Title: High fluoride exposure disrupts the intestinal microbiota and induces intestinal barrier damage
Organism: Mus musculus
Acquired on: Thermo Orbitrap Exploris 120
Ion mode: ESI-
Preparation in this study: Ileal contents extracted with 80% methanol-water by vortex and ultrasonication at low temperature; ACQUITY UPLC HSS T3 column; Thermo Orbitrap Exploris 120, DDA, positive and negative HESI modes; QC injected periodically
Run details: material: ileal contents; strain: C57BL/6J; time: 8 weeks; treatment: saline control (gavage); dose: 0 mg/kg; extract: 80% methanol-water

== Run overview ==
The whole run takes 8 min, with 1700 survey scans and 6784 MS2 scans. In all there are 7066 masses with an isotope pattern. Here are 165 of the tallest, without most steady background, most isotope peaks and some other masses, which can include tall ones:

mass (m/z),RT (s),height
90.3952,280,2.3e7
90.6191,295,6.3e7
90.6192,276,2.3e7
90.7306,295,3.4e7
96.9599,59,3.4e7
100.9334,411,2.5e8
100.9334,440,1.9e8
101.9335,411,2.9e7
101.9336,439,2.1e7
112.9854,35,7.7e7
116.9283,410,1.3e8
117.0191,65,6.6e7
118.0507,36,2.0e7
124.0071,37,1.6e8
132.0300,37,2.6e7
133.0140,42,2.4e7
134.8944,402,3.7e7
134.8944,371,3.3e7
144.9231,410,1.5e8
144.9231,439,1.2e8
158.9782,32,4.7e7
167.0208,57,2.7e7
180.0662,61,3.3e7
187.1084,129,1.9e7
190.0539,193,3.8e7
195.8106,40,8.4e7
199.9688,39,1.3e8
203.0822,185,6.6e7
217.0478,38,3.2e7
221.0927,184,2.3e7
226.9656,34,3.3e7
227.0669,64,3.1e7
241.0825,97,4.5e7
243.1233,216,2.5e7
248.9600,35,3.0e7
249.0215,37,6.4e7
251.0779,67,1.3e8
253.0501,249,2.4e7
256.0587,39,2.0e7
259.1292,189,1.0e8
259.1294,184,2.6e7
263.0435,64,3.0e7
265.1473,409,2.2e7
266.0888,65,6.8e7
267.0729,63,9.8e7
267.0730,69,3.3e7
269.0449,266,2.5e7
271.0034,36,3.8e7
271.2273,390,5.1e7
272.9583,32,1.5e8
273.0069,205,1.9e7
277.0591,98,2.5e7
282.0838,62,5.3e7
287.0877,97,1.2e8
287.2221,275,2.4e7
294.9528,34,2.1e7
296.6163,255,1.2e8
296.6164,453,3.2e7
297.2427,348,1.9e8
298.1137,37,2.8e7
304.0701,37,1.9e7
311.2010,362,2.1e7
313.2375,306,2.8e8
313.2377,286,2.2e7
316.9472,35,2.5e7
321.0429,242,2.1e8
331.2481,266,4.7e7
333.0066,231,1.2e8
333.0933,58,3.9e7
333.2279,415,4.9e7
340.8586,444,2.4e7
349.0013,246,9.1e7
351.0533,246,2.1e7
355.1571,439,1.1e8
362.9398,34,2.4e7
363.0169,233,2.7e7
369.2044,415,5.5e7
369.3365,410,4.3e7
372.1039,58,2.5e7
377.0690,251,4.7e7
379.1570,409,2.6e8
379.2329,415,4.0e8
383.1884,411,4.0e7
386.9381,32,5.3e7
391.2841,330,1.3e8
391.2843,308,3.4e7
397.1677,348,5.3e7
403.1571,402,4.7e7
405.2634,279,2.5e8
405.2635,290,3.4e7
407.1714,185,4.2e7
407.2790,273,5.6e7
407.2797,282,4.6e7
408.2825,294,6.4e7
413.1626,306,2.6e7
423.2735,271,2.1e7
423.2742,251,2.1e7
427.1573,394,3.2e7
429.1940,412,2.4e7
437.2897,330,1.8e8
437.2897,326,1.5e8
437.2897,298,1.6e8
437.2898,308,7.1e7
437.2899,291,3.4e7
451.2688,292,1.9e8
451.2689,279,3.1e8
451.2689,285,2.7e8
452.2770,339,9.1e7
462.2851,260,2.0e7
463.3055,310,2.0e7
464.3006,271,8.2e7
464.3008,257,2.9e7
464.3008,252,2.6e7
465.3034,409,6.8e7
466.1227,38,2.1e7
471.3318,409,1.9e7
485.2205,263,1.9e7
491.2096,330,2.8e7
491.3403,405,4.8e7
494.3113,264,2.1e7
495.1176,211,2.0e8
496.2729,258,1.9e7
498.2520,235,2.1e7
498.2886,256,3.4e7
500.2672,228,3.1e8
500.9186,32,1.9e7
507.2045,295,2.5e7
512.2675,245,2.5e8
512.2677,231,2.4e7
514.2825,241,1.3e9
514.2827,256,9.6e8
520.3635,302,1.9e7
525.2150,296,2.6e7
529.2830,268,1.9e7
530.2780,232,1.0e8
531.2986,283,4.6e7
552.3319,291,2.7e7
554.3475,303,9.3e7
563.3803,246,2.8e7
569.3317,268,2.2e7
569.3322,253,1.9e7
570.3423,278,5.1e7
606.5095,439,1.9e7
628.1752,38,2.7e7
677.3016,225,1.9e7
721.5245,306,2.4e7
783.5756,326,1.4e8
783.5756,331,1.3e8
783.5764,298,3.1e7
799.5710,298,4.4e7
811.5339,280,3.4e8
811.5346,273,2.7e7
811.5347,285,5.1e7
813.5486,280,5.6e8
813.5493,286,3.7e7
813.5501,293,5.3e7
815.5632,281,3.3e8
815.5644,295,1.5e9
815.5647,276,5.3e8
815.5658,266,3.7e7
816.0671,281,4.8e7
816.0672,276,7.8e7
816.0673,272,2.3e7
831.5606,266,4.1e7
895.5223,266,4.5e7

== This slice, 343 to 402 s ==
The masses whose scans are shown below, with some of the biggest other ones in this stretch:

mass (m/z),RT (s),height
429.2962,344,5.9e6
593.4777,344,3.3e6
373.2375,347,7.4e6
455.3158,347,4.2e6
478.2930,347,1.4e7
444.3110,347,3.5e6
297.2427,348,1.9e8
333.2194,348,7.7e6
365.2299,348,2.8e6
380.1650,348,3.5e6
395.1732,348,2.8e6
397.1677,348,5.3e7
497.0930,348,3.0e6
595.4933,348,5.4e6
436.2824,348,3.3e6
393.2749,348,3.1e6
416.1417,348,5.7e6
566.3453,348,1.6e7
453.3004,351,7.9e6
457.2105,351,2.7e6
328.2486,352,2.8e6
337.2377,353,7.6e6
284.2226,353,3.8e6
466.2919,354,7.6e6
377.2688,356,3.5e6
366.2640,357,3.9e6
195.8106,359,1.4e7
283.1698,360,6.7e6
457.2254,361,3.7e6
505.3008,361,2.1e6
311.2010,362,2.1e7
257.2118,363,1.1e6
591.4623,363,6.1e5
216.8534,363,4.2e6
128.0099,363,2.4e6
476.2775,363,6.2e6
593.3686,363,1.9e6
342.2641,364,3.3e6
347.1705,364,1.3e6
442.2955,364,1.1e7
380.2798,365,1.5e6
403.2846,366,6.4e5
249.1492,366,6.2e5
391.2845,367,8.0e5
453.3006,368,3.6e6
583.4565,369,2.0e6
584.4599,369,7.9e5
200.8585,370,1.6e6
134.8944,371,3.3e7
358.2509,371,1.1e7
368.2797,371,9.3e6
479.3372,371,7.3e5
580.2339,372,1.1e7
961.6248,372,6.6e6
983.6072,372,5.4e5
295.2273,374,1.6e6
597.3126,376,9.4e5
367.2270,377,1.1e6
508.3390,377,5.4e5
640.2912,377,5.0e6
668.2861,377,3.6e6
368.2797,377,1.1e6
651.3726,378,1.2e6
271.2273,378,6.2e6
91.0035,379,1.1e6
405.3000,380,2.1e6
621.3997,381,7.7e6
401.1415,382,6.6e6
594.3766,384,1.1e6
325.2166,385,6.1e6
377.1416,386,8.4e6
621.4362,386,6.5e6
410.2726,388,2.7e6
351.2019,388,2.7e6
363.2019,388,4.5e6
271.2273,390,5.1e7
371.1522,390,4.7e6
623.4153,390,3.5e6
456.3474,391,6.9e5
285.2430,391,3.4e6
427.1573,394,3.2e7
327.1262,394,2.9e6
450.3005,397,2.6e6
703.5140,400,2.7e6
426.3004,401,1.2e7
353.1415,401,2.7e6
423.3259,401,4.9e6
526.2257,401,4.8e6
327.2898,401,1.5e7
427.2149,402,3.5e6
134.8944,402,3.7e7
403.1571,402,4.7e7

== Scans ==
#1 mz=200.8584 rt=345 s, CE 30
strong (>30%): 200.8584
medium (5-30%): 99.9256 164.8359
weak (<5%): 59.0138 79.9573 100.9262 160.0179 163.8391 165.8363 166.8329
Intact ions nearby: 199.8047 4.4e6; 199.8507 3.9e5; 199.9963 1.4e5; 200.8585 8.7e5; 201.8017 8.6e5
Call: Likely inorganic or metal-containing ion.

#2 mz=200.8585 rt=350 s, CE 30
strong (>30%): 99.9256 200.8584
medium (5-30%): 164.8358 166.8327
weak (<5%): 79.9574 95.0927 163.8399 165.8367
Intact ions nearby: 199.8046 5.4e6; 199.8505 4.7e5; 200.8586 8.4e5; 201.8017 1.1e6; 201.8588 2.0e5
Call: Likely inorganic or metal-containing ion.

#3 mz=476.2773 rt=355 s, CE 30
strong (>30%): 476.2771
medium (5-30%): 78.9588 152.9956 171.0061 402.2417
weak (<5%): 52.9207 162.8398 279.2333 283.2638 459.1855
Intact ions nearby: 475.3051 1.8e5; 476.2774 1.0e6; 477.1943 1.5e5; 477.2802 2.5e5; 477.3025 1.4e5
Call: Ion formula C23H43NO7P-; adduct and structure open. Likely class: Glycerophospholipids.
Assigned peaks: 78.9588: O3P- | 152.9956: C3H6O5P- | 171.0061: C3H8O6P- | 279.2333: C18H31O2- | 283.2638: C18H35O2- | 402.2417: C20H37NO5P- (loss of C3H6O2) | 476.2771: C23H43NO7P- (precursor)

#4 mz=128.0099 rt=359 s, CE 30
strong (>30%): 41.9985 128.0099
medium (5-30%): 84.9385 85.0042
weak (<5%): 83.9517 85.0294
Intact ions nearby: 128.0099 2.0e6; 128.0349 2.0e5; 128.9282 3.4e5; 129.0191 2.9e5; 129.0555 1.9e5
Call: Ion formula C3H2N3O3-; adduct and structure open.
Assigned peaks: 41.9985: CNO- (loss of C2H2N2O2) | 85.0042: C2HN2O2- (loss of HNCO) | 128.0099: C3H2N3O3- (precursor)

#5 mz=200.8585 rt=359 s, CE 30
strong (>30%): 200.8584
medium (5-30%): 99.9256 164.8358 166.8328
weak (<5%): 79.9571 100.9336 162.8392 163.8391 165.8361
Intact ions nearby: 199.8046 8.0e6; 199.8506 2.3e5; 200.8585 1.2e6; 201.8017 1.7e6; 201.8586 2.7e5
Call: Likely inorganic or metal-containing ion.

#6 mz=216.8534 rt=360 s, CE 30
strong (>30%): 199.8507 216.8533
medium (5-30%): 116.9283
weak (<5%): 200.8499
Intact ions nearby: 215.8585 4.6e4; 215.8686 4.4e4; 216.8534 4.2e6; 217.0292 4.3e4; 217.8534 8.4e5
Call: Likely inorganic or metal-containing ion.

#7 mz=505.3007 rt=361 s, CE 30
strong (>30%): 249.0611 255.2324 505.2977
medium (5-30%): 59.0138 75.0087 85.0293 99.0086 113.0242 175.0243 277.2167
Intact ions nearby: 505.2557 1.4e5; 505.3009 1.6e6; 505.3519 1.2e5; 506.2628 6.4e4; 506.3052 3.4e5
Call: Unassigned.

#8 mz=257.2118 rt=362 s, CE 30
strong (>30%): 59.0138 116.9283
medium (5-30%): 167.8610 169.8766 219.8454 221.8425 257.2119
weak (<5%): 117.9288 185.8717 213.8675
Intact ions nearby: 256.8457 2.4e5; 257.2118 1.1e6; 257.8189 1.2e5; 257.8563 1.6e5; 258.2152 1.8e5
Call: Likely formula C15H30O3 ([M-H]-, ion C15H29O3-). Likely class: Fatty Acyls.
Assigned peaks: 59.0138: C2H3O2- | 257.2119: C15H29O3- (precursor)
Ranked candidates for C15H30O3 [M-H]-: Pentadecanoic acid, 3-hydroxy-, (S)-, CCCCCCCCCCCCC(O)CC(=O)O, p=0.24 | 3-hydroxy-3,7,11-trimethyldodecanoic acid, CC(C)CCCC(C)CCCC(C)(O)CC(=O)O, p=0.07 | something else, p=0.69

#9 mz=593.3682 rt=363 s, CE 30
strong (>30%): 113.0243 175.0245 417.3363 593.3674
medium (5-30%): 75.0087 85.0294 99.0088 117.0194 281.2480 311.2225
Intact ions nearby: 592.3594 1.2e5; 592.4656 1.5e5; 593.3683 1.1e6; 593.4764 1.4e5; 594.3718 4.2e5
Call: Ion formula C33H53O9-; adduct and structure open.
Assigned peaks: 75.0087: C2H3O3- | 85.0294: C4H5O2- | 99.0088: C4H3O3- | 113.0243: C5H5O3- | 117.0194: C4H5O4- | 175.0245: C6H7O6- | 281.2480: C18H33O2- | 311.2225: C18H31O4- | 417.3363: C27H45O3- | 593.3674: C33H53O9- (precursor)

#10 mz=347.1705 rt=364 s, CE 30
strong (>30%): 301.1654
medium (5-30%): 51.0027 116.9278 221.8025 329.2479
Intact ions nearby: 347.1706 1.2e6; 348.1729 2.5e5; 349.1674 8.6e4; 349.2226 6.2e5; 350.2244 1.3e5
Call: Ion formula C16H27O8-; adduct and structure open.
Assigned peaks: 301.1654: C15H25O6- (loss of CH2O2)

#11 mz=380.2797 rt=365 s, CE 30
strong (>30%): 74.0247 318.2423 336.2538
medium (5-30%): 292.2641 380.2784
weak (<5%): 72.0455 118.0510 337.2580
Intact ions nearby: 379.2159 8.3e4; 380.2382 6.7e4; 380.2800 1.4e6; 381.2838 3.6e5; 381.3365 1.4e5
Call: Likely formula C22H39NO4 ([M-H]-, ion C22H38NO4-). Likely class: Carboxylic acids and derivatives.
Assigned peaks: 74.0247: C2H4NO2- | 292.2641: C19H34NO- (loss of C3H4O3) | 318.2423: C20H32NO2- (loss of C2H6O2) | 336.2538: C20H34NO3- (loss of C2H4O) | 380.2784: C22H38NO4- (precursor)

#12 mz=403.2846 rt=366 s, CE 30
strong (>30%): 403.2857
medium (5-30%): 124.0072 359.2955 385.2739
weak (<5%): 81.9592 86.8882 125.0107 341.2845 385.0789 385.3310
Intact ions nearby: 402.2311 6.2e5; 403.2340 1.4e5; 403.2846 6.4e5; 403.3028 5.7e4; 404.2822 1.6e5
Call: Likely formula C25H40O4 ([M-H]-, ion C25H39O4-).
Assigned peaks: 341.2845: C24H37O- (loss of CH2O3) | 359.2955: C24H39O2- (loss of CO2) | 385.2739: C25H37O3- (loss of H2O) | 403.2857: C25H39O4- (precursor)

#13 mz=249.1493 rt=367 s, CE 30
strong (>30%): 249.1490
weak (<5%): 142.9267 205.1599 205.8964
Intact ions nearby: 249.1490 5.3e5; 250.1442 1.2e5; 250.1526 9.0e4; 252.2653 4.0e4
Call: Likely formula C15H22O3 ([M-H]-, ion C15H21O3-).
Assigned peaks: 205.1599: C14H21O- (loss of CO2) | 249.1490: C15H21O3- (precursor)
Ranked candidates for C15H22O3 [M-H]-: 3,5-Di-Tert-Butyl-4-Hydroxybenzoic Acid, CC(C)(C)c1cc(C(=O)O)cc(C(C)(C)C)c1O, p=0.14 | something else, p=0.86

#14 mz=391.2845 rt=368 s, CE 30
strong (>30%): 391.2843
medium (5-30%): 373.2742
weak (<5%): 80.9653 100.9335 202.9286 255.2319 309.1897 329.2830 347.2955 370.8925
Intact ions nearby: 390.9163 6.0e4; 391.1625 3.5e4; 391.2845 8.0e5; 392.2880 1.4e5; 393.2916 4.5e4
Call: Ion formula C24H39O4-; adduct and structure open.
Assigned peaks: 255.2319: C16H31O2- | 347.2955: C23H39O2- (loss of CO2) | 373.2742: C24H37O3- (loss of H2O) | 391.2843: C24H39O4- (precursor)

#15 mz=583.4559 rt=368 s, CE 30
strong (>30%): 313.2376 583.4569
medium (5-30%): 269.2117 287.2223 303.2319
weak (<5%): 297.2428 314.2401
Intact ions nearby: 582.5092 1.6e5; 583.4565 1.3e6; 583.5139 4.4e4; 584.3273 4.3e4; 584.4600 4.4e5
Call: Ion formula C34H63O7-; adduct and structure open.
Assigned peaks: 269.2117: C16H29O3- | 287.2223: C16H31O4- | 297.2428: C18H33O3- | 303.2319: C20H31O2- | 313.2376: C18H33O4- | 583.4569: C34H63O7- (precursor)

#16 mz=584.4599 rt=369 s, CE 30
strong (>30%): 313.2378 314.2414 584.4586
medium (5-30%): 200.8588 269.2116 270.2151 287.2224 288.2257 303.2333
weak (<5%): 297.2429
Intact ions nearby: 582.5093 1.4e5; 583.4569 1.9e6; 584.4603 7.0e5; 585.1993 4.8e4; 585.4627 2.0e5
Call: Ion formula probably C34H63O7-. What was isolated is the M+1 isotope of that ion.

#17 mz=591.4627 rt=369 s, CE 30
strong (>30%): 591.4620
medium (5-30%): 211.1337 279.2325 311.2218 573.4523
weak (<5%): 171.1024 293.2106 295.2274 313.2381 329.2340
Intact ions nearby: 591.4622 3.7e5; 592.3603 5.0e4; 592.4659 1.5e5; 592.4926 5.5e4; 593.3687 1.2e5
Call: Ion formula C36H63O6-; adduct and structure open. Likely class: Fatty Acyls.
Assigned peaks: 171.1024: C9H15O3- | 211.1337: C12H19O3- | 279.2325: C18H31O2- | 295.2274: C18H31O3- | 311.2218: C18H31O4- | 313.2381: C18H33O4- | 573.4523: C36H61O5- (loss of H2O) | 591.4620: C36H63O6- (precursor)

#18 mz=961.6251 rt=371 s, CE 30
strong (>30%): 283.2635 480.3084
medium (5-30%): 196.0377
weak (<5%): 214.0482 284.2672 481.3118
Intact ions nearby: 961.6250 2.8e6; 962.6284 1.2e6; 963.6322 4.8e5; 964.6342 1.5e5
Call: Ion formula C46H95N2O14P2-; adduct and structure open. Likely class: Glycerophospholipids.
Assigned peaks: 196.0377: C5H11NO5P- | 283.2635: C18H35O2- | 480.3084: C23H47NO7P-

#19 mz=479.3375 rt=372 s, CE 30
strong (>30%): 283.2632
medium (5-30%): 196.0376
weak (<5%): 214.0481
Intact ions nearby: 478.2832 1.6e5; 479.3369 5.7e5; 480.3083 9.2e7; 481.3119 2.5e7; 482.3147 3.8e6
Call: Not annotated.

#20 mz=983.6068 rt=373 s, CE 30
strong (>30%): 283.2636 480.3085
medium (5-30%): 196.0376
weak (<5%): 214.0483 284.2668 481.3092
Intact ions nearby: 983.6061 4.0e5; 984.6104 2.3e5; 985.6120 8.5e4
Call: Ion formula probably C46H94N2NaO14P2-. This ion alone may not settle the call.
Assigned peaks: 283.2636: C18H35O2-

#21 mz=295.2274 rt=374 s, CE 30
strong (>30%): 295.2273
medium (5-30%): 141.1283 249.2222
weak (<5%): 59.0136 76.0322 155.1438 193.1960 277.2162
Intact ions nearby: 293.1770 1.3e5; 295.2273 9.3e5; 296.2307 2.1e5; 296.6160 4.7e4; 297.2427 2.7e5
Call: Ion formula C18H31O3-; adduct and structure open. Likely class: Fatty Acyls.
Assigned peaks: 59.0136: C2H3O2- | 141.1283: C9H17O- | 155.1438: C10H19O- | 193.1960: C14H25- | 249.2222: C17H29O- (loss of CH2O2) | 277.2162: C18H29O2- (loss of H2O) | 295.2273: C18H31O3- (precursor)

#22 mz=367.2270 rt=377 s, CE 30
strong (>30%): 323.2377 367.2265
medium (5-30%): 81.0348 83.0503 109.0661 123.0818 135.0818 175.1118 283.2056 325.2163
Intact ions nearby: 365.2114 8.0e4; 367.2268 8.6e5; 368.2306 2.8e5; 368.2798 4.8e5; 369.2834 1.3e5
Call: Likely formula C24H32O3 ([M-H]-, ion C24H31O3-).
Assigned peaks: 81.0348: C5H5O- | 83.0503: C5H7O- | 109.0661: C7H9O- | 123.0818: C8H11O- | 135.0818: C9H11O- | 175.1118: C12H15O- | 283.2056: C20H27O- (loss of C4H4O2) | 323.2377: C23H31O- (loss of CO2) | 325.2163: C22H29O2- (loss of C2H2O) | 367.2265: C24H31O3- (precursor)
Ranked candidates for C24H32O3 [M-H]-: CCC1CC2=CC(=O)CCC2C2CCC3(CC)C(CCC34C=CC(=O)O4)C12, p=0.06 | CCC1CC2=CC(=O)CCC2C2CCC3(C)C(C4CC4C34CCC(=O)O4)C12, p=0.05 | C=CC1CC2=CC(=O)CCC2C2CCC3(C)C(C(C)CC34CCC(=O)O4)C12, p=0.05 | something else, p=0.84

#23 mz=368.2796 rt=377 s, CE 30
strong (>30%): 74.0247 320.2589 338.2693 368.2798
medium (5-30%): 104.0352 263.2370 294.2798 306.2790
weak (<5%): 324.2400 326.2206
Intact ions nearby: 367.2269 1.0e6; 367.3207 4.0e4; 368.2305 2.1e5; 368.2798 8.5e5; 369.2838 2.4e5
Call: Ion formula C21H38NO4-; adduct and structure open. Likely class: Carboxylic acids and derivatives.
Assigned peaks: 74.0247: C2H4NO2- | 104.0352: C3H6NO3- | 263.2370: C18H31O- | 294.2798: C19H36NO- (loss of C2H2O3) | 306.2790: C20H36NO- (loss of CH2O3) | 320.2589: C20H34NO2- (loss of CH4O2) | 338.2693: C20H36NO3- (loss of CH2O) | 368.2798: C21H38NO4- (precursor)

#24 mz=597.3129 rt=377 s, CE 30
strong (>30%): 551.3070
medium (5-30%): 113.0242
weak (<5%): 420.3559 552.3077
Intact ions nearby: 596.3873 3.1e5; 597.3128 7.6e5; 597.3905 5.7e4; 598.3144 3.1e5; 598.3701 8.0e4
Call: Mass differences fit CH2O2 to 551.3070.

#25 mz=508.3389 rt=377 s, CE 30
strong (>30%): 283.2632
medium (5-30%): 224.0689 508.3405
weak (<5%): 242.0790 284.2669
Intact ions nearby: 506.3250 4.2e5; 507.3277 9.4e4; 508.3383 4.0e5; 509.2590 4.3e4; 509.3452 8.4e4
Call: Likely formula C25H52NO7P ([M-H]-, ion C25H51NO7P-). Likely class: Glycerophospholipids.
Assigned peaks: 224.0689: C7H15NO5P- | 283.2632: C18H35O2- | 508.3405: C25H51NO7P- (precursor)
Ranked candidates for C25H52NO7P [M-H]-: CCCCCCCCCCCCCCCCCC(=O)OCC(O)COP(=O)(O)OCCN(C)C, p=0.47 | something else, p=0.53

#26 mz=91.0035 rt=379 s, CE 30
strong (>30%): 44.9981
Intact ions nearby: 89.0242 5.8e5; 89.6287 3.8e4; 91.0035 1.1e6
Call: Ion formula C2H3O4-; adduct and structure open.
Assigned peaks: 44.9981: CHO2- (loss of CH2O2)

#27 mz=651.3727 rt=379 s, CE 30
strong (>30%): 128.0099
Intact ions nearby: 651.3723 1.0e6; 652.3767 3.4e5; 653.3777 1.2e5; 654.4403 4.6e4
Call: Formula candidates: C29H56N4O10P-, score 0.41.

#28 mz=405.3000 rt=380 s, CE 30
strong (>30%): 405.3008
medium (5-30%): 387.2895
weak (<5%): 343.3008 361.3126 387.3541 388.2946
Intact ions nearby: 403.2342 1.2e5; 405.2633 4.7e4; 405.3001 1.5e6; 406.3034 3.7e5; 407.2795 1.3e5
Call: Likely formula C25H42O4 ([M-H]-, ion C25H41O4-).
Assigned peaks: 343.3008: C24H39O- (loss of CH2O3) | 387.2895: C25H39O3- (loss of H2O) | 405.3008: C25H41O4- (precursor)

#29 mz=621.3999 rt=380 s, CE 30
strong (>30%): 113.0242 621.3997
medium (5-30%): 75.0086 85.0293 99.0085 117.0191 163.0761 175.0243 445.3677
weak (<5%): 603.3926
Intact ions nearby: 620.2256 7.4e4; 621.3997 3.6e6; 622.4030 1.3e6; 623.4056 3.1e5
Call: Ion formula C35H57O9-; adduct and structure open.
Assigned peaks: 75.0086: C2H3O3- | 85.0293: C4H5O2- | 99.0085: C4H3O3- | 113.0242: C5H5O3- | 117.0191: C4H5O4- | 163.0761: C10H11O2- | 175.0243: C6H7O6- | 445.3677: C29H49O3- | 621.3997: C35H57O9- (precursor)

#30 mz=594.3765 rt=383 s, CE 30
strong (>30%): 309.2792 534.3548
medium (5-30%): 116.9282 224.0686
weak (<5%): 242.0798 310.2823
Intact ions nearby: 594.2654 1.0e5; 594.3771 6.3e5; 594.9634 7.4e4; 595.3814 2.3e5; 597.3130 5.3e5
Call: Lipid: LPC 20:1 (C28H56NO7P, [M+HCOO]-).
Assigned peaks: 224.0686: C7H15NO5P- | 309.2792: C20H37O2- | 534.3548: C27H53NO7P- (loss of C2H4O2)

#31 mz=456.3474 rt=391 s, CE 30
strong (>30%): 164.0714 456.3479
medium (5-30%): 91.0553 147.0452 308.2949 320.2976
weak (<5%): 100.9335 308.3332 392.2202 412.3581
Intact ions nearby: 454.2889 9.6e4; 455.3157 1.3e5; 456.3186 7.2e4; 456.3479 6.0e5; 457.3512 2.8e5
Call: Tentatively the lipid FA 20:1 amide of phenylalanine (C29H47NO3, [M-H]-).
Assigned peaks: 91.0553: C7H7- | 147.0452: C9H7O2- | 164.0714: C9H10NO2- | 308.2949: C20H38NO- | 412.3581: C28H46NO- (loss of CO2) | 456.3479: C29H46NO3- (precursor)

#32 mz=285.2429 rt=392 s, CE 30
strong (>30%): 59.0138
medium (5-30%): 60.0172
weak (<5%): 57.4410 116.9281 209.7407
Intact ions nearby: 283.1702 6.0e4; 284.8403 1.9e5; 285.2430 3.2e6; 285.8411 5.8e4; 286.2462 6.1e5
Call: Ion formula probably C17H33O3-.
Assigned peaks: 59.0138: C2H3O2-

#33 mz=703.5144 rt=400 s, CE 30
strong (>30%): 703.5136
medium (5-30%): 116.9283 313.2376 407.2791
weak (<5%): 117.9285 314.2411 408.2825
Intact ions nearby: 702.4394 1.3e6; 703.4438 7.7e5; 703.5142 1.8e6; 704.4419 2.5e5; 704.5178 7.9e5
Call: Likely formula C42H72O8 ([M-H]-, ion C42H71O8-). Likely class: Steroids and steroid derivatives.
Assigned peaks: 313.2376: C18H33O4- | 407.2791: C24H39O5- | 703.5136: C42H71O8- (precursor)
Ranked candidates for C42H72O8 [M-H]-: CC(CCC(=O)O)C1CCC2C3C(O)CC4CC(OC(=O)CCCCCCCCCCCCCCCCC(=O)O)CCC4(C)C3CC(O)C12C (in silico), p=0.11 | CC(CCC(=O)OC(=O)CCCCCCCCCCCCCCCCC(=O)O)C1CCC2C3C(O)CC4CC(O)CCC4(C)C3CC(O)C12C (in silico), p=0.07 | something else, p=0.82

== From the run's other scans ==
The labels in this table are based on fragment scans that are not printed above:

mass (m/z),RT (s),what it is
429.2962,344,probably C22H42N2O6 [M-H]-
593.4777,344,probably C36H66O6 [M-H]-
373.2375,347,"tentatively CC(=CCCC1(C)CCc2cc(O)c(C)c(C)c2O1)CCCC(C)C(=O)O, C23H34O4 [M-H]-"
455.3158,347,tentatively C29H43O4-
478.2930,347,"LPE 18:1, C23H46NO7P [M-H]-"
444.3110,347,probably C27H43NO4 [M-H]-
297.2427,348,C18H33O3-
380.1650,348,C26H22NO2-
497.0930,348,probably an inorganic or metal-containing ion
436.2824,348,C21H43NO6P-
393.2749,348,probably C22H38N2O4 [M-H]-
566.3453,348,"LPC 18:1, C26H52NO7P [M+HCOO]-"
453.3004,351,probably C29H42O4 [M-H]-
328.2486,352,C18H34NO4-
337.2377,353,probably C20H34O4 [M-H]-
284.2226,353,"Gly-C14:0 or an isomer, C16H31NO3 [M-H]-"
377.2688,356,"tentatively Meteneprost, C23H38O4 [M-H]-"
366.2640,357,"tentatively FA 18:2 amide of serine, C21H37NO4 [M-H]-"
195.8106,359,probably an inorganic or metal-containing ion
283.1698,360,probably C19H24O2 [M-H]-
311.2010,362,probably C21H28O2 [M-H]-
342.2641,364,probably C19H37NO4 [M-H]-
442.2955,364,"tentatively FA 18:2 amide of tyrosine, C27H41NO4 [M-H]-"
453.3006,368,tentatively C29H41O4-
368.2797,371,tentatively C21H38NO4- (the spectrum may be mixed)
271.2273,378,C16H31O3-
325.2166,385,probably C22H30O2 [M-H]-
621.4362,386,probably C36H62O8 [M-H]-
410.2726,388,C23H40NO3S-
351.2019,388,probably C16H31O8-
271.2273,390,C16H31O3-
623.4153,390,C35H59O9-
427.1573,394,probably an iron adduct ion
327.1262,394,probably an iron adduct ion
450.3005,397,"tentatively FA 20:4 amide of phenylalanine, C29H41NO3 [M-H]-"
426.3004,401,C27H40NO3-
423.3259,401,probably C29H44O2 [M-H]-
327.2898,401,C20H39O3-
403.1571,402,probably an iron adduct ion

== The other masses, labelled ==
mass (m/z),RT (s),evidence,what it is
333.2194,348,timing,probably [M+Cl]- of the molecule that gives 297.2427 (C18H34O3)
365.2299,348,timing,probably [M-H+HCOONa]- of the molecule that gives 297.2427 (C18H34O3)
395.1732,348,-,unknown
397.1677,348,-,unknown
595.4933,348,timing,probably [2M-H]- of the molecule that gives 297.2427 (C18H34O3)
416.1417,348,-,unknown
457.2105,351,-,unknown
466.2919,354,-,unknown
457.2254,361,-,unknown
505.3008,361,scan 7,unknown
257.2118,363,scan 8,probably C15H30O3 [M-H]-
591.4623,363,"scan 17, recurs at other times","C36H63O6- (perhaps background, or a peak's tail)"
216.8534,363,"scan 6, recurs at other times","probably an inorganic or metal-containing ion (perhaps background, or a peak's tail)"
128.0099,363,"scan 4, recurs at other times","C3H2N3O3- (perhaps background, or a peak's tail)"
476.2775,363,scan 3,C23H43NO7P-
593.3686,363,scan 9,C33H53O9-
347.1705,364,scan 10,C16H27O8-
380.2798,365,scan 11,probably C22H39NO4 [M-H]-
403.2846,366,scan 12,probably C25H40O4 [M-H]-
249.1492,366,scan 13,probably C15H22O3 [M-H]-
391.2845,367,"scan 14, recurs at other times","C24H39O4- (perhaps background, or a peak's tail)"
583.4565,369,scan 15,C34H63O7-
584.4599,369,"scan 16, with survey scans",probably an isotope peak of 583.4565
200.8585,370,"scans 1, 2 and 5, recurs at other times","probably an inorganic or metal-containing ion (perhaps background, or a peak's tail)"
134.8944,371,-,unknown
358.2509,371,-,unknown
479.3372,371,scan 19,unknown
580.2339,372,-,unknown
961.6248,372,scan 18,C46H95N2O14P2-
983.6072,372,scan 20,tentatively C46H94N2NaO14P2-
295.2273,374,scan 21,C18H31O3-
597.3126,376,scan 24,unknown
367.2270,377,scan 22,probably C24H32O3 [M-H]-
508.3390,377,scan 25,probably C25H52NO7P [M-H]-
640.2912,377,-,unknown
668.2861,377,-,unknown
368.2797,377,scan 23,C21H38NO4-
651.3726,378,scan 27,unknown
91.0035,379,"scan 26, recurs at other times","C2H3O4- (perhaps background, or a peak's tail)"
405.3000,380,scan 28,probably C25H42O4 [M-H]-
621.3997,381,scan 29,C35H57O9-
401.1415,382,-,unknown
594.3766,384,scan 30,"LPC 20:1, C28H56NO7P [M+HCOO]-"
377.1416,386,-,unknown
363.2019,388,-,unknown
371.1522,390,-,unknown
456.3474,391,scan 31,"tentatively FA 20:1 amide of phenylalanine, C29H47NO3 [M-H]-"
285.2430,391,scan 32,tentatively C17H33O3-
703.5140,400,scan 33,probably C42H72O8 [M-H]-
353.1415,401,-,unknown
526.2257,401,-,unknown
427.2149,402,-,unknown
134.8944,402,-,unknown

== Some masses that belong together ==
- At 348 s, 4 masses probably come from one molecule, C18H34O3: 297.2427 [M-H]-, 333.2194 [M+Cl]-, 365.2299 [M-H+HCOONa]- and 595.4933 [2M-H]-.